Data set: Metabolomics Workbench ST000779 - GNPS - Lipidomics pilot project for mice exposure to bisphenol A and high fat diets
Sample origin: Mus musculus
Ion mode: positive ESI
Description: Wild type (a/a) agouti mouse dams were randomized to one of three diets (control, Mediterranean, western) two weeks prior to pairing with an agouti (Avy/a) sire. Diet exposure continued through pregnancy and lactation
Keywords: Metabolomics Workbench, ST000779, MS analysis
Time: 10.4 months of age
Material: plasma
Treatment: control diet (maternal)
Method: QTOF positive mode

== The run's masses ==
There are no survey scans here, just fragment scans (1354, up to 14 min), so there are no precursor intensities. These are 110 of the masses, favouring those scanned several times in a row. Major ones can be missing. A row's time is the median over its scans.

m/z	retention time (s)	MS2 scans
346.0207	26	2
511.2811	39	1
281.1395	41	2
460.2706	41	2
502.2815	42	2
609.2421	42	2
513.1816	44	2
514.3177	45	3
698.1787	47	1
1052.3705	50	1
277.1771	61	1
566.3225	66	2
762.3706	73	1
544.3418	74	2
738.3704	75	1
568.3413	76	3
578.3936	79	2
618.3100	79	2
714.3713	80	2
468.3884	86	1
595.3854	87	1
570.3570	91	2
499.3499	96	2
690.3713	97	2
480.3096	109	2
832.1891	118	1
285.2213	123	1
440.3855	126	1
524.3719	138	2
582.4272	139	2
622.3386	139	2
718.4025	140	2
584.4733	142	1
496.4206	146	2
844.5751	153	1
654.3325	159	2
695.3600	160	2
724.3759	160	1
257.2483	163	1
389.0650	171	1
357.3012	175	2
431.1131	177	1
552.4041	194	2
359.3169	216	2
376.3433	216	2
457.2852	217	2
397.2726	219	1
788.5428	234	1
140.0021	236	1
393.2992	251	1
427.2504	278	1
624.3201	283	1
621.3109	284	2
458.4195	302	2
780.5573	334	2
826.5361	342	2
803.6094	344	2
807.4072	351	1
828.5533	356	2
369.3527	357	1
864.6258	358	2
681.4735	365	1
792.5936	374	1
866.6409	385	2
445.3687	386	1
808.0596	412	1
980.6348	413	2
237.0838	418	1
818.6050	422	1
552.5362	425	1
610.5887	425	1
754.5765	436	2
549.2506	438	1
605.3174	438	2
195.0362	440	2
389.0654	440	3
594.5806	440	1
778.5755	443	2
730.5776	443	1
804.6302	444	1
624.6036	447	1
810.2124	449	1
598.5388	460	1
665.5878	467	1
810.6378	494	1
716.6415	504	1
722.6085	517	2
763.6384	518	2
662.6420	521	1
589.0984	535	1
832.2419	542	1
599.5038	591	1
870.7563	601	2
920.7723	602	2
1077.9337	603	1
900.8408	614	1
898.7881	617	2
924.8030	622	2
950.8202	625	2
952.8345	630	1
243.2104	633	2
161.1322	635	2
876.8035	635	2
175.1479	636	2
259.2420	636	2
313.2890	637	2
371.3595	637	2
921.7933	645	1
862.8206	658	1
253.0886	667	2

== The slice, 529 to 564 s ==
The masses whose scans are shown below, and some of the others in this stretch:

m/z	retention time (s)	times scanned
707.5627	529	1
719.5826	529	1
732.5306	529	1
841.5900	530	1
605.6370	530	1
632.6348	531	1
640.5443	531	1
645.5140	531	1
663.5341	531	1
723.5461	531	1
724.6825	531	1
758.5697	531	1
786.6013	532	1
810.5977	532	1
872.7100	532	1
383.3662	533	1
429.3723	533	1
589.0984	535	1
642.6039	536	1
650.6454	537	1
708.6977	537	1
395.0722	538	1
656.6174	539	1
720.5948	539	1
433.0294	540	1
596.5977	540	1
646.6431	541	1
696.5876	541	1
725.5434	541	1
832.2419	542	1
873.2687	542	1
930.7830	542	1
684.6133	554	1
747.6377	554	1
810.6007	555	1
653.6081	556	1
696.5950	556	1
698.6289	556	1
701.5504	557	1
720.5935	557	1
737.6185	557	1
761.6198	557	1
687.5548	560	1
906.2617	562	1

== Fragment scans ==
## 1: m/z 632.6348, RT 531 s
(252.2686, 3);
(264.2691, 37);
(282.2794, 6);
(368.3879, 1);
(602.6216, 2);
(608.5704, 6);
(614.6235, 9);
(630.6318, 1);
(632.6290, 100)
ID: ceramide; Cer 18:1;O2/24:0; C42H83NO3; [M+H-H2O]+.
Peak assignments: 252.2686: C17H34N+; 264.2691: C18H34N+; 282.2794: C18H36NO+; 614.6235: C42H80NO+ loss of H2O; 632.6290: C42H82NO2+ precursor

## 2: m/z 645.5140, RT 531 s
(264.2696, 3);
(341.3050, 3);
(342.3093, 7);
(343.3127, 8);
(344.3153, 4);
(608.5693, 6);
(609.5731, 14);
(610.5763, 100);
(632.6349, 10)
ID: Reads as inorganic or metal-containing ion.

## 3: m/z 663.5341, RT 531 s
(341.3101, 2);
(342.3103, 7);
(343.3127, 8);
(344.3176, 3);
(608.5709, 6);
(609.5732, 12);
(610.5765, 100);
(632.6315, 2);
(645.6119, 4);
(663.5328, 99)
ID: The ion is C39H76KO5+. This ion alone may not settle the call. Much of the strong signal is not assigned to this ion.

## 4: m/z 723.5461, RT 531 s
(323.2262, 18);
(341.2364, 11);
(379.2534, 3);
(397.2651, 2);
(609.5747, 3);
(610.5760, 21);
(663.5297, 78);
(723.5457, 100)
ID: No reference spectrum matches. Tentative formulas, best first: C41H76N2O6P+, score 0.18.

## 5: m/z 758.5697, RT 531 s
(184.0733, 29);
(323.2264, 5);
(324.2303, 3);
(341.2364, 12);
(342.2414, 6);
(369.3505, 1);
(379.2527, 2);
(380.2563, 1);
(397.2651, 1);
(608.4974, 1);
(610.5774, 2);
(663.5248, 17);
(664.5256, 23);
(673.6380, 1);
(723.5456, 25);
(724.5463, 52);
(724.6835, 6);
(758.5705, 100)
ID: Fragments are those of a phosphatidylcholine. Mass fits PC 34:2, C42H80NO8P, as [M+H]+.
Peak assignments: 184.0733: C5H15NO4P+; 324.2303: C15H35NO4P+; 341.2364: C22H31NO2+•; 724.5463: C42H77O7P+•; 758.5705: C42H81NO8P+ precursor

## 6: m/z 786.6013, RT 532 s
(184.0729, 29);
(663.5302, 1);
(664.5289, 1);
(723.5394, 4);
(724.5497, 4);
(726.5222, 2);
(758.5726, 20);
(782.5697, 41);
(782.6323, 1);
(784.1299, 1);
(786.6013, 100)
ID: Level 3: PC 36:2 | C44H84NO8P | [M+H]+.
Peak assignments: 184.0729: C5H15NO4P+; 758.5726: C42H81NO8P+ loss of C2H4; 786.6013: C44H85NO8P+ precursor

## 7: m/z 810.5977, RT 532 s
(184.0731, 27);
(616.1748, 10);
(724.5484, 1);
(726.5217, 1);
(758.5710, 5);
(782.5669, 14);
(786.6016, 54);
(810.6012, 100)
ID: Tentative composition C46H85NO8P+.

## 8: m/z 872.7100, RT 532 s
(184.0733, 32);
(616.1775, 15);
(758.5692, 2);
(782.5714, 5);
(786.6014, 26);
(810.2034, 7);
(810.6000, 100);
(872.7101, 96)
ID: Tentative composition C50H99NO8P+.

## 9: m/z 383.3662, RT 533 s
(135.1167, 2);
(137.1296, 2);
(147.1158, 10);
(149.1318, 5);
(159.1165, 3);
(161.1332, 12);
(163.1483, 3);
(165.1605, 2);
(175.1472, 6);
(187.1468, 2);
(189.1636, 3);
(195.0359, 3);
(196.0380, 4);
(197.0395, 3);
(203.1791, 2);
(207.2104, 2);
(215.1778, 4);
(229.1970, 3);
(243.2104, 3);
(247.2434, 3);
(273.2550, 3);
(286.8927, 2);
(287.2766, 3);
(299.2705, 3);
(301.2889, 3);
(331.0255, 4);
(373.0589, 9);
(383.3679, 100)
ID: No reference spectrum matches. No formula scored well. Small ions: 163.1483 C12H19+, 161.1332 C12H17+, 159.1165 C12H15+, 135.1167 C10H15+.

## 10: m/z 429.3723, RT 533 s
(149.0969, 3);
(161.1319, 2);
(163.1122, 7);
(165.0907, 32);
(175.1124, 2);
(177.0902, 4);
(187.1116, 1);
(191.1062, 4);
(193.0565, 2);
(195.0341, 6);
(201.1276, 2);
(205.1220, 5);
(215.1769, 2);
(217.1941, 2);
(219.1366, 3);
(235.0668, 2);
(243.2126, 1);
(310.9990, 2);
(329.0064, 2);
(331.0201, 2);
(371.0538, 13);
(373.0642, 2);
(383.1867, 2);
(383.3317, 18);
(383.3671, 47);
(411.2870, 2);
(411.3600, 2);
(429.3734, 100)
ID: C29H49O2+; most likely C29H48O2 as [M+H]+. No structure assigned. This scan alone may not settle the call.
Chance of each structure for C29H48O2 [M+H]+: Cc1c(C)c2c(c(C)c1O)CCC(C)(C=CCC(C)CCCC(C)CCCC(C)C)O2 23%; C=C(C)C(CCC(C)CCCC(C)C)CCC1(C)CCc2c(C)c(O)c(C)c(C)c2O1 3%; none of these 74%
Peak assignments: 149.0969: C10H13O+; 163.1122: C11H15O+; 165.0907: C10H13O2+; 175.1124: C12H15O+; 201.1276: C14H17O+; 205.1220: C13H17O2+; 383.3317: C27H43O+ loss of C2H6O; 383.3671: C28H47+ loss of CH2O2; 429.3734: C29H49O2+ precursor

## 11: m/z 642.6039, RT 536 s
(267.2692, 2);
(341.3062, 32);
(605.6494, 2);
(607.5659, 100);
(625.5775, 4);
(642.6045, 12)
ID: Level 3: DG 18:0_18:0 | C39H76O5 | [M+NH4]+. The spectrum gives chain length, not branching or attachment site.
Peak assignments: 341.3062: C21H41O3+; 607.5659: C39H75O4+ loss of H2O + NH3; 625.5775: C39H77O5+ loss of NH3; 642.6045: C39H80NO5+ precursor

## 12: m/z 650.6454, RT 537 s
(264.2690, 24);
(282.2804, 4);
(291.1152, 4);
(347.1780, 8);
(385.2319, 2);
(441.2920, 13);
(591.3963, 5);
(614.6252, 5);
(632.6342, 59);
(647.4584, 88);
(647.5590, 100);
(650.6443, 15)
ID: The ion is C42H84NO3+.

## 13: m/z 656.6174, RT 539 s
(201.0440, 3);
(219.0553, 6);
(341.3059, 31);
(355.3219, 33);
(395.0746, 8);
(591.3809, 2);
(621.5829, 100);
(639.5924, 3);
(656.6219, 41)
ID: [M+NH4]+ of DG 18:0_19:0, C40H78O5 (rule-based lipid annotation).
Peak assignments: 341.3059: C21H41O3+; 355.3219: C22H43O3+; 621.5829: C40H77O4+ loss of H2O + NH3; 656.6219: C40H82NO5+ precursor

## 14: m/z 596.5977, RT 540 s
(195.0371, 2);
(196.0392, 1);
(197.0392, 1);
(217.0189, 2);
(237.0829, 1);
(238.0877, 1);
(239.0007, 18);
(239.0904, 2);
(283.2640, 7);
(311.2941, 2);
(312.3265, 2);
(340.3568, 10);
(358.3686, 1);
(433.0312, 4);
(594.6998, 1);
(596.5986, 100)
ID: Tentative composition C38H78NO3+.

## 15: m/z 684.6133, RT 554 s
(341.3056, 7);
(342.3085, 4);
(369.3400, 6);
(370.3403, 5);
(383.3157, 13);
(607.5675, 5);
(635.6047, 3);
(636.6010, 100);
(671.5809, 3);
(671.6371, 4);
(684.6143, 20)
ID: Tentative composition C41H82NO6+.

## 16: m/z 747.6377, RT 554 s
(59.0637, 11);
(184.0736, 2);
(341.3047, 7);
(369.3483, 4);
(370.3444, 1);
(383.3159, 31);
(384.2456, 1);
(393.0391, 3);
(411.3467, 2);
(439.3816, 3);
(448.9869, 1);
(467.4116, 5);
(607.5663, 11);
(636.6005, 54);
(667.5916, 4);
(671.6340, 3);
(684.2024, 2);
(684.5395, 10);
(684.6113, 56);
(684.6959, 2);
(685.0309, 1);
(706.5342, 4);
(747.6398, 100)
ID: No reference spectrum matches. Tentative formulas, best first: C42H88N2O6P+, score 0.33.

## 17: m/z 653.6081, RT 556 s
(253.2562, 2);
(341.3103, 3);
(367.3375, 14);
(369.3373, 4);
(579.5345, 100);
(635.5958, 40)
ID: C41H81O5+; most likely C41H80O5 as [M+H]+. No structure assigned.
Peak assignments: 579.5345: C37H71O4+ loss of C4H10O

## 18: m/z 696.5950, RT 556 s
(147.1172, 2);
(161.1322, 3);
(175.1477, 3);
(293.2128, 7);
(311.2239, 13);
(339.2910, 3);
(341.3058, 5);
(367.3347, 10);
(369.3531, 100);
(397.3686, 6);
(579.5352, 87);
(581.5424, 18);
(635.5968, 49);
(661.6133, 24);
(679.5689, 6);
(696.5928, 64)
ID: C45H78NO4+; most likely C45H74O4 as [M+NH4]+. No structure assigned.
Peak assignments: 293.2128: C18H29O3+; 311.2239: C18H31O4+; 341.3058: C21H41O3+; 369.3531: C27H45+; 397.3686: C25H49O3+; 579.5352: C37H71O4+; 679.5689: C45H75O4+ loss of NH3; 696.5928: C45H78NO4+ precursor

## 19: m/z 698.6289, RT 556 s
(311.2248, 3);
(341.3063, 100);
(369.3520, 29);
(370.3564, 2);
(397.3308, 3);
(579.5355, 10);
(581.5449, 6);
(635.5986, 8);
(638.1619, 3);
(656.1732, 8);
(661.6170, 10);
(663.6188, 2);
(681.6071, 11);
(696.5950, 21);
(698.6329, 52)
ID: Tentative composition C42H84NO6+. This scan alone may not settle the call.
Peak assignments: 341.3063: C21H41O3+; 369.3520: C27H45+; 579.5355: C37H71O4+; 635.5986: C41H79O4+ loss of CH5NO2; 681.6071: C42H81O6+ loss of NH3; 698.6329: C42H84NO6+ precursor

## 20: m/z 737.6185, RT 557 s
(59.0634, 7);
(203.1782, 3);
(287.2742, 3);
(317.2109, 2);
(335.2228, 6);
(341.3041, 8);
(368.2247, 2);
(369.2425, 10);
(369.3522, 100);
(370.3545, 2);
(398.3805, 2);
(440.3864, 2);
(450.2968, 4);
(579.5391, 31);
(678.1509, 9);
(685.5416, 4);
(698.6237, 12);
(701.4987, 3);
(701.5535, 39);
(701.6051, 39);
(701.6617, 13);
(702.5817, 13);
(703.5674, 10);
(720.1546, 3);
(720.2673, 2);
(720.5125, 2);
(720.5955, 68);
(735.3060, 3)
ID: Tentative composition C47H81N2O4+. This ion alone may not settle the call.
Peak assignments: 335.2228: C20H31O4+; 369.2425: C24H33O3+; 369.3522: C27H45+; 702.5817: C47H76NO3+ loss of H2O + NH3; 720.5955: C47H78NO4+ loss of NH3

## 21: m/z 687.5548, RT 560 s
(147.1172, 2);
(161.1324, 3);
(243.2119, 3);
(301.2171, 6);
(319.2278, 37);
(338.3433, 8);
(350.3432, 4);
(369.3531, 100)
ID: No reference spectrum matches. Tentative formulas, best first: C38H75N2O8+, score 0.26.

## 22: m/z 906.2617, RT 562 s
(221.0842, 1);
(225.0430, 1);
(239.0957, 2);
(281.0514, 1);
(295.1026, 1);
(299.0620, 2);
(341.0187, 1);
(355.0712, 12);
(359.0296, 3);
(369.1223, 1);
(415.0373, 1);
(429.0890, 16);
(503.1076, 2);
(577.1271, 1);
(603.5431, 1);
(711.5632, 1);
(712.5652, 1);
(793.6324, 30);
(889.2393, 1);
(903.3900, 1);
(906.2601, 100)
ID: Reads as siloxane background ion. This scan alone may not settle the call.

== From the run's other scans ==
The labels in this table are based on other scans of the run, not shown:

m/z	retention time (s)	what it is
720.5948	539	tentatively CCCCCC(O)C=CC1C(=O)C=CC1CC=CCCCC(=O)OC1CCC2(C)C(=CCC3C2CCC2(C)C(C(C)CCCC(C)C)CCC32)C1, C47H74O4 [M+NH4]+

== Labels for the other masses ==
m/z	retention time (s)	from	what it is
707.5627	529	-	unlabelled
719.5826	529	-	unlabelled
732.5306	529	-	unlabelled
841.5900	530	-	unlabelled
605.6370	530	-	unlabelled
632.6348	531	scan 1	Cer 18:1;O2/24:0, C42H83NO3 [M+H-H2O]+
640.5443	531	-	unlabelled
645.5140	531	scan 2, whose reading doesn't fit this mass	unlabelled
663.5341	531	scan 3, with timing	probably [M+K]+ of the molecule that gives 642.6039 (DG 18:0_18:0)
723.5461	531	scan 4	unlabelled
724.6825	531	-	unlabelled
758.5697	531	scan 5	PC 34:2, C42H80NO8P [M+H]+
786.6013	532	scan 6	PC 36:2, C44H84NO8P [M+H]+
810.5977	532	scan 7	tentatively C46H85NO8P+
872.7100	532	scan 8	tentatively C50H99NO8P+
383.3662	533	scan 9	unlabelled
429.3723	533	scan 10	probably C29H48O2 [M+H]+
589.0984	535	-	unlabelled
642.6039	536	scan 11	DG 18:0_18:0, C39H76O5 [M+NH4]+
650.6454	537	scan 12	probably C42H84NO3+
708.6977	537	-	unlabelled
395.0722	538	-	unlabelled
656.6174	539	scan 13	DG 18:0_19:0, C40H78O5 [M+NH4]+
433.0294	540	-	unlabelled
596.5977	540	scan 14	tentatively C38H78NO3+
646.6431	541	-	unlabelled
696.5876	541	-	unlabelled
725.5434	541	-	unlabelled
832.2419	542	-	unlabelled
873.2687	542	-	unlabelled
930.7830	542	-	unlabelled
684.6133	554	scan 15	tentatively C41H82NO6+
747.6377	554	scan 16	unlabelled
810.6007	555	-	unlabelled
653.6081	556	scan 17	probably C41H80O5 [M+H]+
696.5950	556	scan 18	probably C45H74O4 [M+NH4]+
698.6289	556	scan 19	tentatively C42H84NO6+
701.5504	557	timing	probably [M+Na]+ of the molecule that gives 696.5950 (C45H74O4)
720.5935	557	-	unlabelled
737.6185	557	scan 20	tentatively C47H81N2O4+
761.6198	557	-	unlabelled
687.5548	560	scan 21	unlabelled
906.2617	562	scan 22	probably a siloxane background ion

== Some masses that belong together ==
- At 536 s, 2 masses probably come from one molecule, DG 18:0_18:0 (C39H76O5): 642.6039 [M+NH4]+ and 663.5341 [M+K]+.
- At 556 s, 2 masses probably come from one molecule, C45H74O4: 696.5950 [M+NH4]+ and 701.5504 [M+Na]+.